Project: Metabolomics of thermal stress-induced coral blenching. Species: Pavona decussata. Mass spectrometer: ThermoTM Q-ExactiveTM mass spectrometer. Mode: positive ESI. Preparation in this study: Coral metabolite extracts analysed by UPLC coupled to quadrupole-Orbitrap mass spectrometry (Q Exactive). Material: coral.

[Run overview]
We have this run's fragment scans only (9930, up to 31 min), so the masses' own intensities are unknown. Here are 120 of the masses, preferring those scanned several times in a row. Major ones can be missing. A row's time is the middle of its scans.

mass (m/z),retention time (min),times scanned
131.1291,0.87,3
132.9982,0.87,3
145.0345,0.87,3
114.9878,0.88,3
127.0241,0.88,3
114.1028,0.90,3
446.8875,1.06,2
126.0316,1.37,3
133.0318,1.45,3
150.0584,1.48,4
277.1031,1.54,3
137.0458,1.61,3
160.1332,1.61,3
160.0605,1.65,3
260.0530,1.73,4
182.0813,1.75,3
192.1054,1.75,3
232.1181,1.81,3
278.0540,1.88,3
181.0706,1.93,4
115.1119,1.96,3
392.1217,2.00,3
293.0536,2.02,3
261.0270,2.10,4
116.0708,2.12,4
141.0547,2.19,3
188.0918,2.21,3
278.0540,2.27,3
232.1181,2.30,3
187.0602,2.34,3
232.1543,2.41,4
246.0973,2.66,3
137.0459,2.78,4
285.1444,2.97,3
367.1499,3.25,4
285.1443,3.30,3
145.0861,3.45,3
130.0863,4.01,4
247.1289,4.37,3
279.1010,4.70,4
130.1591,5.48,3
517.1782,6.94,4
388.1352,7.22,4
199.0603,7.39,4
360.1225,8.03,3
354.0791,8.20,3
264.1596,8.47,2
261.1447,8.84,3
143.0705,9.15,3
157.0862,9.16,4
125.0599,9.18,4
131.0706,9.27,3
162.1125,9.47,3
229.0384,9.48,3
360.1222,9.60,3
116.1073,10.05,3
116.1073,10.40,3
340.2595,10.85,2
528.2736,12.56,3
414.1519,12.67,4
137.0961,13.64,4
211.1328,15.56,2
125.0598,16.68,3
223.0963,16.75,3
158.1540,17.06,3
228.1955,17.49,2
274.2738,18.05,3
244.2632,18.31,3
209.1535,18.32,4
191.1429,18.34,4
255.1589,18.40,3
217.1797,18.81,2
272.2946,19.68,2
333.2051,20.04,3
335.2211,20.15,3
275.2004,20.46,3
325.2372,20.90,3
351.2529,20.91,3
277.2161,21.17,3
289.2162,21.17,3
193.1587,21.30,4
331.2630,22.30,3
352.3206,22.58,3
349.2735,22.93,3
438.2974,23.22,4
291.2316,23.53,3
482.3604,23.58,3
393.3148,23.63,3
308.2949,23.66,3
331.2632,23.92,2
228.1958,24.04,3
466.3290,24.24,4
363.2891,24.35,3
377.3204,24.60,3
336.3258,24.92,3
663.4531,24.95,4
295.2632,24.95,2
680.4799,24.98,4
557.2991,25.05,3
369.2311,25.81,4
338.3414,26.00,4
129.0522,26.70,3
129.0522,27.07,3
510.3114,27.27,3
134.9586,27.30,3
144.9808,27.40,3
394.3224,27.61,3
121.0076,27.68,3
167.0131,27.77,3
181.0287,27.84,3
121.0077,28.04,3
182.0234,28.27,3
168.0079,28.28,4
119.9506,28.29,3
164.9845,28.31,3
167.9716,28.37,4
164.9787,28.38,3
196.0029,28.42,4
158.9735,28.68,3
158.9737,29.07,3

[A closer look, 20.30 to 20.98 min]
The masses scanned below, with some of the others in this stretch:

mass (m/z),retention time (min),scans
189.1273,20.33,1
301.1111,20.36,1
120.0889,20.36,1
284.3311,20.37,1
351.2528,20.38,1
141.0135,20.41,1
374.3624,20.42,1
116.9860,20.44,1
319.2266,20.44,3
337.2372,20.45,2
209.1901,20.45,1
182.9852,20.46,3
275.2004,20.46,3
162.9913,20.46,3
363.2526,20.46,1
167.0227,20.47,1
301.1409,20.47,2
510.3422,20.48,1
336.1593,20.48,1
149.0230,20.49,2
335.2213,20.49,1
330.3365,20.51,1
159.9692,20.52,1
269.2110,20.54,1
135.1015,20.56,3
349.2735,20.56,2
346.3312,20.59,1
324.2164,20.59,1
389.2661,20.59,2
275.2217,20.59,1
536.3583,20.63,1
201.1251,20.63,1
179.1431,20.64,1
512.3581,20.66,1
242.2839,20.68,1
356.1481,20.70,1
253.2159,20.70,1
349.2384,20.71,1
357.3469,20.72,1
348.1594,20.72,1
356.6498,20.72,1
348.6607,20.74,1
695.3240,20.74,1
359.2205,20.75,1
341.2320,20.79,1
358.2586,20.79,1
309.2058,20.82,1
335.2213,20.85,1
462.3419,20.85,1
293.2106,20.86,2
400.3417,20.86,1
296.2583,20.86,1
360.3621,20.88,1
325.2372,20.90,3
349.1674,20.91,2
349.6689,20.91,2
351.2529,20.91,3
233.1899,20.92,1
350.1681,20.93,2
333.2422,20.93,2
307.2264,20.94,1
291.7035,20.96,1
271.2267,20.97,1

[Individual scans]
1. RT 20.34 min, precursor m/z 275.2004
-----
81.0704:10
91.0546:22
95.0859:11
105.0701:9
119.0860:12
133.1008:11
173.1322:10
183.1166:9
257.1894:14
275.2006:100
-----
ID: Composition C18H27O2+; not identified further.
Peaks:
275.2006: C18H27O2+ (precursor)
173.1322: C13H17+ (C5H10O2 lost)
133.1008: C10H13+ (C8H14O2 lost)
119.0860: C9H11+ (C9H16O2 lost)
105.0701: C8H9+ (C10H18O2 lost)
95.0859: C7H11+ (C11H16O2 lost)
91.0546: C7H7+ (C11H20O2 lost)
81.0704: C6H9+ (C12H18O2 lost)

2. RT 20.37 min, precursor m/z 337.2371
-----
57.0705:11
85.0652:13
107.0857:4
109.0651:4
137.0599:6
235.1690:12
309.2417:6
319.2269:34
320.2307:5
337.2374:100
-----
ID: Composition C20H33O4+; not identified further.
Peaks:
337.2374: C20H33O4+ (precursor)
319.2269: C20H31O3+ (H2O lost)
235.1690: C15H23O2+ (C5H10O2 lost)
137.0599: C8H9O2+
109.0651: C7H9O+
107.0857: C8H11+
85.0652: C5H9O+
57.0705: C4H9+

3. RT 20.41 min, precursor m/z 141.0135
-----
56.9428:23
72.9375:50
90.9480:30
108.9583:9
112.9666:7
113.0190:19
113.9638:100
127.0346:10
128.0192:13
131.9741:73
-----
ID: Likely inorganic or metal-containing ion.

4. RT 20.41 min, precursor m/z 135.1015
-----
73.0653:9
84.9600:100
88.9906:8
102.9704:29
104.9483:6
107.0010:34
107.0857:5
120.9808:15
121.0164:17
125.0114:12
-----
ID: Composition C6H15O3+; not identified further. Much of the strong signal is not assigned to this ion.

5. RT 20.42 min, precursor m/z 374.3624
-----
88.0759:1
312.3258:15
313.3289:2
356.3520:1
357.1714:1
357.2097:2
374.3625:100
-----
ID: [M+H]+ of C22H47NO3; a weak lead is 2-[hexadecyl-[2-(2-hydroxyethoxy)ethyl]amino]ethanol, CCCCCCCCCCCCCCCCN(CCO)CCOCCO or something close to it.
Peaks:
374.3625: C22H48NO3+ (precursor)
356.3520: C22H46NO2+ (H2O lost)
312.3258: C20H42NO+ (C2H6O2 lost)
88.0759: C4H10NO+

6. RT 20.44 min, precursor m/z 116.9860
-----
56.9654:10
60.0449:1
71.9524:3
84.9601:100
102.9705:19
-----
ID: Likely inorganic or metal-containing ion.

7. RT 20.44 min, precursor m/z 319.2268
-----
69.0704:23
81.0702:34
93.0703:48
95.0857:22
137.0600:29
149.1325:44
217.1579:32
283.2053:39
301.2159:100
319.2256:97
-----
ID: Composition C20H31O3+; not identified further.
Peaks:
319.2256: C20H31O3+ (precursor)
301.2159: C20H29O2+ (H2O lost)
283.2053: C20H27O+ (2 H2O lost)
149.1325: C11H17+ (C9H14O3 lost)
137.0600: C8H9O2+ (C12H22O lost)
95.0857: C7H11+
93.0703: C7H9+
81.0702: C6H9+
69.0704: C5H9+

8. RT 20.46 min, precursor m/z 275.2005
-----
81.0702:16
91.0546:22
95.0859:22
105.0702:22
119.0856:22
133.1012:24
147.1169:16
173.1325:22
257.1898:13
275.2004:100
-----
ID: Composition C18H27O2+; not identified further. Likely class: Fatty Acyls.
Peaks:
275.2004: C18H27O2+ (precursor)
257.1898: C18H25O+ (H2O lost)
173.1325: C13H17+ (C5H10O2 lost)
147.1169: C11H15+ (C7H12O2 lost)
133.1012: C10H13+ (C8H14O2 lost)
119.0856: C9H11+ (C9H16O2 lost)
105.0702: C8H9+ (C10H18O2 lost)
95.0859: C7H11+ (C11H16O2 lost)
91.0546: C7H7+ (C11H20O2 lost)
81.0702: C6H9+ (C12H18O2 lost)

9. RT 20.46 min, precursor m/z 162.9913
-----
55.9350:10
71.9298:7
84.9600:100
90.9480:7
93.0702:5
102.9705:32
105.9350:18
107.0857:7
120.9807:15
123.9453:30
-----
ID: Likely inorganic or metal-containing ion.

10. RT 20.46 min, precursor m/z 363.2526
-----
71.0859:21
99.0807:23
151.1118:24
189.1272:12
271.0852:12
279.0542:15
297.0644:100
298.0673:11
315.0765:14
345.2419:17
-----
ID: Ion formula probably C22H35O4+. The call may need more than this one scan. Much of the strong signal is not assigned to this ion.

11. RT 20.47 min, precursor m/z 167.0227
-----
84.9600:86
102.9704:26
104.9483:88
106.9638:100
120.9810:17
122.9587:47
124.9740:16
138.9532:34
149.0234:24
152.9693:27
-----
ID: Likely inorganic or metal-containing ion.

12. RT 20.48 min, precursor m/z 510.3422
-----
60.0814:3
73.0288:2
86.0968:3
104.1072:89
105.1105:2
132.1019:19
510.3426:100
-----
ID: [M+H]+ of C28H47NO7; probably LDGCC 18:4, CCC=CCC=CCC=CCC=CCCCCC(=O)OCC(O)COC(OCC[N+](C)(C)C)C(=O)[O-] or a near isomer.
Peaks:
510.3426: C28H48NO7+ (precursor)
132.1019: C6H14NO2+
104.1072: C5H14NO+

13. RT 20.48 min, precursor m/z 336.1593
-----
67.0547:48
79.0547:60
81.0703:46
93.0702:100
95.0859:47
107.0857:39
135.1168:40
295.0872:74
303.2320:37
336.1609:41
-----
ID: Fragments with one fitting formula: 135.1168 C10H15+, 107.0857 C8H11+, 95.0859 C7H11+, 93.0702 C7H9+, 81.0703 C6H9+, 79.0547 C6H7+, 67.0547 C5H7+.

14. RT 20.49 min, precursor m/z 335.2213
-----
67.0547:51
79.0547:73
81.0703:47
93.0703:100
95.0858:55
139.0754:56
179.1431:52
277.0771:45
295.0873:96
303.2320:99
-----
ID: Composition C20H31O4+; not identified further.
Peaks:
179.1431: C12H19O+ (C8H12O3 lost)
139.0754: C8H11O2+ (C12H20O2 lost)
95.0858: C7H11+
93.0703: C7H9+
81.0703: C6H9+
79.0547: C6H7+
67.0547: C5H7+

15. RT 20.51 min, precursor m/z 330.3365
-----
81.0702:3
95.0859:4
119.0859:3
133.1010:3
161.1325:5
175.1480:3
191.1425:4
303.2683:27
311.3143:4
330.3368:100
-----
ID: Ion formula probably C20H44NO2+. The call may need more than this one scan.

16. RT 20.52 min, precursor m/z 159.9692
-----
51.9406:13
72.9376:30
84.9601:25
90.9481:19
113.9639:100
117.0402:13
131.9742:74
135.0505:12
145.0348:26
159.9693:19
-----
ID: Likely inorganic or metal-containing ion.

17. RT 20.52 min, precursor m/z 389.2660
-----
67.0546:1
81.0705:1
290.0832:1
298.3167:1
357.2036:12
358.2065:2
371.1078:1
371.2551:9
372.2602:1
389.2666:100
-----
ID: Mass differences fit H2O to 371.2551. Fragments with one fitting formula: 81.0705 C6H9+, 67.0546 C5H7+.

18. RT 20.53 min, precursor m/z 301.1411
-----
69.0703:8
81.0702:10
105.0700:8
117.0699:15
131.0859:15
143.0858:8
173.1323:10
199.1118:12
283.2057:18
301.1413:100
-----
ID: Ion formula probably C16H22NaO4+. A better scan would help confirm this.
Peaks:
301.1413: C16H22NaO4+ (precursor)
199.1118: C14H15O+
173.1323: C13H17+ (C3H5NaO4 lost)
143.0858: C11H11+ (C5H11NaO4 lost)
131.0859: C10H11+ (C6H11NaO4 lost)
117.0699: C9H9+ (C7H13NaO4 lost)
105.0700: C8H9+ (C8H13NaO4 lost)
81.0702: C6H9+
69.0703: C5H9+

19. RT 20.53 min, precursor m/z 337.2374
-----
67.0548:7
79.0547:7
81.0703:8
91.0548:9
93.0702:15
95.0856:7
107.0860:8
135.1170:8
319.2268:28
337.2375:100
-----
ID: Composition C20H33O4+; not identified further.
Peaks:
337.2375: C20H33O4+ (precursor)
319.2268: C20H31O3+ (H2O lost)
135.1170: C10H15+
107.0860: C8H11+
95.0856: C7H11+
93.0702: C7H9+
91.0548: C7H7+
81.0703: C6H9+
79.0547: C6H7+
67.0548: C5H7+

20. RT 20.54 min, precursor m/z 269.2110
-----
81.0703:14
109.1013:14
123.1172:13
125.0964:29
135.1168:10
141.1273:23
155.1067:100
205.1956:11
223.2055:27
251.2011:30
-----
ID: Tentatively the lipid FA 16:2;O (C16H28O3, [M+H]+).
Peaks:
251.2011: C16H27O2+ (H2O lost)
223.2055: C15H27O+ (CH2O2 lost)
205.1956: C15H25+ (CH2O2 + H2O lost)
155.1067: C9H15O2+ (C7H14O lost)
141.1273: C9H17O+ (C7H12O2 lost)
135.1168: C10H15+ (C6H14O3 lost)
125.0964: C8H13O+ (C8H16O2 lost)
123.1172: C9H15+ (C7H14O3 lost)
109.1013: C8H13+ (C8H16O3 lost)
81.0703: C6H9+ (C10H20O3 lost)

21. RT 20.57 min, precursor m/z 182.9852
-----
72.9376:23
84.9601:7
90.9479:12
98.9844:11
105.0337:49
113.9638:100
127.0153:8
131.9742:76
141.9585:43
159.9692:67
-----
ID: Likely inorganic or metal-containing ion.

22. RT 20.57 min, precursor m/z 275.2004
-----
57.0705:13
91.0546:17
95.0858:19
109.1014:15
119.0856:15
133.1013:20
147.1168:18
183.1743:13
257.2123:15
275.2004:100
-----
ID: Composition C18H27O2+; not identified further.
Peaks:
275.2004: C18H27O2+ (precursor)
183.1743: C12H23O+ (C6H4O lost)
147.1168: C11H15+ (C7H12O2 lost)
133.1013: C10H13+ (C8H14O2 lost)
119.0856: C9H11+ (C9H16O2 lost)
109.1014: C8H13+ (C10H14O2 lost)
95.0858: C7H11+ (C11H16O2 lost)
91.0546: C7H7+ (C11H20O2 lost)
57.0705: C4H9+

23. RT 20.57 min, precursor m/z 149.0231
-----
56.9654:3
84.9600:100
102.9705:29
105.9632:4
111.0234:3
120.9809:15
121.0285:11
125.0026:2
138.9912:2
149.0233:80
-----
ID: Ion formula probably C8H5O3+. May be an in-source fragment. Much of the strong signal is not assigned to this ion.

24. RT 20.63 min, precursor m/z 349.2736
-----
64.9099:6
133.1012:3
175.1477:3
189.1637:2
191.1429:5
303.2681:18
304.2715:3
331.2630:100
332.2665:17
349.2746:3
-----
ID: Composition C22H37O3+; not identified further.
Peaks:
349.2746: C22H37O3+ (precursor)
331.2630: C22H35O2+ (H2O lost)
303.2681: C21H35O+ (CH2O2 lost)
191.1429: C13H19O+ (C9H18O2 lost)

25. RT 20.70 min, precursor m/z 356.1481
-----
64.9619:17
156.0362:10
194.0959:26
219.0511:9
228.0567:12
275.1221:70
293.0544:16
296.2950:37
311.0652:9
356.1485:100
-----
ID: Mass differences fit C6H10O5 to 194.0959.

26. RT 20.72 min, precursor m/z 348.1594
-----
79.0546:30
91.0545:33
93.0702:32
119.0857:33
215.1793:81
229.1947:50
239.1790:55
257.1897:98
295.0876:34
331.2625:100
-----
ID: Fragments with one fitting formula: 119.0857 C9H11+, 93.0702 C7H9+, 91.0545 C7H7+, 79.0546 C6H7+.

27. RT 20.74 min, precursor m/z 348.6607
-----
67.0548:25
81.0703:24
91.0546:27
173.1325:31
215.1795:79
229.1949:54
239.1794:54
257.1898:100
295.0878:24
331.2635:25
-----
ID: Fragments with one fitting formula: 91.0546 C7H7+, 81.0703 C6H9+, 67.0548 C5H7+.

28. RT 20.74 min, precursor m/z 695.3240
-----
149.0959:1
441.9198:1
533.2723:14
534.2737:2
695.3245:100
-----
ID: Ion formula probably C33H52NaO14+.
Peaks:
695.3245: C33H52NaO14+ (precursor)
533.2723: C27H42NaO9+ (C6H10O5 lost)
149.0959: C10H13O+

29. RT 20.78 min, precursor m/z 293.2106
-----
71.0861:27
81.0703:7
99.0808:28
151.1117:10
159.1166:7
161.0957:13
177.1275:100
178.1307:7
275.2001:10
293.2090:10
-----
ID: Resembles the [M+H]+ spectrum of FA 18:3;O (m/z 295.2268); the precursor differs by -H2. Ion C18H29O3+, neutral C18H28O3. Probably two fewer hydrogens (one more ring or double bond); the site is not known. The link is tentative.
Peaks:
293.2090: C18H29O3+ (precursor)
275.2001: C18H27O2+ (H2O lost)
177.1275: C12H17O+ (C6H12O2 lost)
161.0957: C11H13O+ (C7H16O2 lost)
159.1166: C12H15+ (C6H14O3 lost)
151.1117: C10H15O+ (C8H14O2 lost)
99.0808: C6H11O+ (C12H18O2 lost)
81.0703: C6H9+
71.0861: C5H11+

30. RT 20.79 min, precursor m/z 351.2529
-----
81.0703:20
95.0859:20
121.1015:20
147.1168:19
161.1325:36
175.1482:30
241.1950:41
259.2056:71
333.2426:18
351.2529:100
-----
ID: Composition C21H35O4+; not identified further.
Peaks:
351.2529: C21H35O4+ (precursor)
333.2426: C21H33O3+ (H2O lost)
259.2056: C18H27O+ (C3H8O3 lost)
241.1950: C18H25+
175.1482: C13H19+ (C8H16O4 lost)
161.1325: C12H17+ (C9H18O4 lost)
147.1168: C11H15+
121.1015: C9H13+
95.0859: C7H11+
81.0703: C6H9+

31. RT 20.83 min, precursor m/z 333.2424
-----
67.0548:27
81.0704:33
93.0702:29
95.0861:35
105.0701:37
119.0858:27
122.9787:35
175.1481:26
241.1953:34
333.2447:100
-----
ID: Composition C21H33O3+; not identified further.
Peaks:
333.2447: C21H33O3+ (precursor)
241.1953: C18H25+ (C3H8O3 lost)
175.1481: C13H19+ (C8H14O3 lost)
119.0858: C9H11+
105.0701: C8H9+
95.0861: C7H11+
93.0702: C7H9+
81.0704: C6H9+
67.0548: C5H7+

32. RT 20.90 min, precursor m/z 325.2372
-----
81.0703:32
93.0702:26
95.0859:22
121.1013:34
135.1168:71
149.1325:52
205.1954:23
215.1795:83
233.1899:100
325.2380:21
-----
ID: Composition C19H33O4+; not identified further.
Peaks:
325.2380: C19H33O4+ (precursor)
233.1899: C16H25O+ (C3H8O3 lost)
215.1795: C16H23+
205.1954: C15H25+ (C4H8O4 lost)
149.1325: C11H17+ (C8H16O4 lost)
135.1168: C10H15+ (C9H18O4 lost)
121.1013: C9H13+
95.0859: C7H11+
93.0702: C7H9+
81.0703: C6H9+

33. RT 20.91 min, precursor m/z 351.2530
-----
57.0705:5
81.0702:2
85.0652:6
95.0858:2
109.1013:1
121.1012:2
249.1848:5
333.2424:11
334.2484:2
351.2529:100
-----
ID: Composition C21H35O4+; not identified further.
Peaks:
351.2529: C21H35O4+ (precursor)
333.2424: C21H33O3+ (H2O lost)
249.1848: C16H25O2+ (C5H10O2 lost)
121.1012: C9H13+
109.1013: C8H13+
95.0858: C7H11+
85.0652: C5H9O+
81.0702: C6H9+
57.0705: C4H9+

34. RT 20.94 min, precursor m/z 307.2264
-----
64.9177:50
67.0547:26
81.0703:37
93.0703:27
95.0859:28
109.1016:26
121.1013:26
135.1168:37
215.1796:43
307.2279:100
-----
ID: Composition C19H31O3+; not identified further.
Peaks:
307.2279: C19H31O3+ (precursor)
215.1796: C16H23+ (C3H8O3 lost)
135.1168: C10H15+ (C9H16O3 lost)
121.1013: C9H13+ (C10H18O3 lost)
109.1016: C8H13+ (C11H18O3 lost)
95.0859: C7H11+
93.0703: C7H9+
81.0703: C6H9+
67.0547: C5H7+

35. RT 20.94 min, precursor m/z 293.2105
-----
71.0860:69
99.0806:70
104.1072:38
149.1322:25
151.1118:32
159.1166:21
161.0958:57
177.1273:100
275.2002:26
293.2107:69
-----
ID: Composition C18H29O3+; not identified further.
Peaks:
293.2107: C18H29O3+ (precursor)
275.2002: C18H27O2+ (H2O lost)
177.1273: C12H17O+ (C6H12O2 lost)
161.0958: C11H13O+ (C7H16O2 lost)
159.1166: C12H15+ (C6H14O3 lost)
151.1118: C10H15O+ (C8H14O2 lost)
149.1322: C11H17+ (C7H12O3 lost)
99.0806: C6H11O+ (C12H18O2 lost)
71.0860: C5H11+

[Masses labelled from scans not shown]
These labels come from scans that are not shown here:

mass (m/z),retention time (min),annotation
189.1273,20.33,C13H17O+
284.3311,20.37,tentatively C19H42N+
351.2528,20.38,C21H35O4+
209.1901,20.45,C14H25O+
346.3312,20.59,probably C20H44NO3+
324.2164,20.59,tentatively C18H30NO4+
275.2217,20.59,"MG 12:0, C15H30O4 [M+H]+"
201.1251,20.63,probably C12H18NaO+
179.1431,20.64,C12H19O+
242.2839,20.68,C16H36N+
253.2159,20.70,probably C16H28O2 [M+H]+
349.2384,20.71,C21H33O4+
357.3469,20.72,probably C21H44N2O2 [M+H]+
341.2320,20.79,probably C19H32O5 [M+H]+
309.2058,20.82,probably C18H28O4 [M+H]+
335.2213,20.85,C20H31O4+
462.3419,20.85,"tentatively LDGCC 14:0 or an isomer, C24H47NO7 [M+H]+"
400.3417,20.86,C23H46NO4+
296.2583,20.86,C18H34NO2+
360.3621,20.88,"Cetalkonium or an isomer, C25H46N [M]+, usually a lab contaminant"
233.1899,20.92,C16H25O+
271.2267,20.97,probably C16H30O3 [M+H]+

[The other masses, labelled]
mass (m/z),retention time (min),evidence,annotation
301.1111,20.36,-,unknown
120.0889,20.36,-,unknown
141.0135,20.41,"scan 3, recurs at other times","probably an inorganic or metal-containing ion (perhaps background, or a peak's tail)"
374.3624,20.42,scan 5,"tentatively 2-[hexadecyl-[2-(2-hydroxyethoxy)ethyl]amino]ethanol or an isomer, C22H47NO3 [M+H]+, usually a lab contaminant"
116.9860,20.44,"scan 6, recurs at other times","probably an inorganic or metal-containing ion (perhaps background, or a peak's tail)"
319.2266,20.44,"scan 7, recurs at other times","C20H31O3+ (perhaps background, or a peak's tail)"
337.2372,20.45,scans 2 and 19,C20H33O4+
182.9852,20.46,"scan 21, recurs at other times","probably an inorganic or metal-containing ion (perhaps background, or a peak's tail)"
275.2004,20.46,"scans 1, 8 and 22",C18H27O2+
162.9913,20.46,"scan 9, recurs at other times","probably an inorganic or metal-containing ion (perhaps background, or a peak's tail)"
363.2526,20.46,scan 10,tentatively C22H35O4+ (the spectrum may be mixed)
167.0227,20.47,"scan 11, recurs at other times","probably an inorganic or metal-containing ion (perhaps background, or a peak's tail)"
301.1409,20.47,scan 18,tentatively C16H22NaO4+
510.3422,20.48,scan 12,"likely LDGCC 18:4 or an isomer, C28H47NO7 [M+H]+"
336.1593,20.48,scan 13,unknown
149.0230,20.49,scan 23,tentatively C8H5O3+ (the spectrum may be mixed)
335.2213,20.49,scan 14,C20H31O4+
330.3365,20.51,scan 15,tentatively C20H44NO2+
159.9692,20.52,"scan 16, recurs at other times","probably an inorganic or metal-containing ion (perhaps background, or a peak's tail)"
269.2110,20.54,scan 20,"tentatively FA 16:2;O, C16H28O3 [M+H]+"
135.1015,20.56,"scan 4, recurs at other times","probably C6H15O3+ (the spectrum may be mixed) (perhaps background, or a peak's tail)"
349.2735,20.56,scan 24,C22H37O3+
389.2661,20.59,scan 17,unknown
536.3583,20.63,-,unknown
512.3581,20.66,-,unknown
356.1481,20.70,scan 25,unknown
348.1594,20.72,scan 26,unknown
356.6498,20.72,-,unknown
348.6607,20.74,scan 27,unknown
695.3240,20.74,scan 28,tentatively C33H52NaO14+
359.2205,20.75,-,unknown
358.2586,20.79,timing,probably [M+NH4]+ of the molecule that gives 341.2320 (C19H32O5)
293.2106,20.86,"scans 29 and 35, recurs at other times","probably C18H28O3 [M+H]+ (perhaps background, or a peak's tail)"
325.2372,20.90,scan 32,C19H33O4+
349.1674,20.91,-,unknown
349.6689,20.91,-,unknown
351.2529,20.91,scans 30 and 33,C21H35O4+
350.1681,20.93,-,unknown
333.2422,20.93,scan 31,C21H33O3+
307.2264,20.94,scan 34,C19H31O3+
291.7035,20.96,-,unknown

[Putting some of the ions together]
- At 20.79 min, 2 masses probably come from one molecule, C19H32O5: 341.2320 [M+H]+ and 358.2586 [M+NH4]+.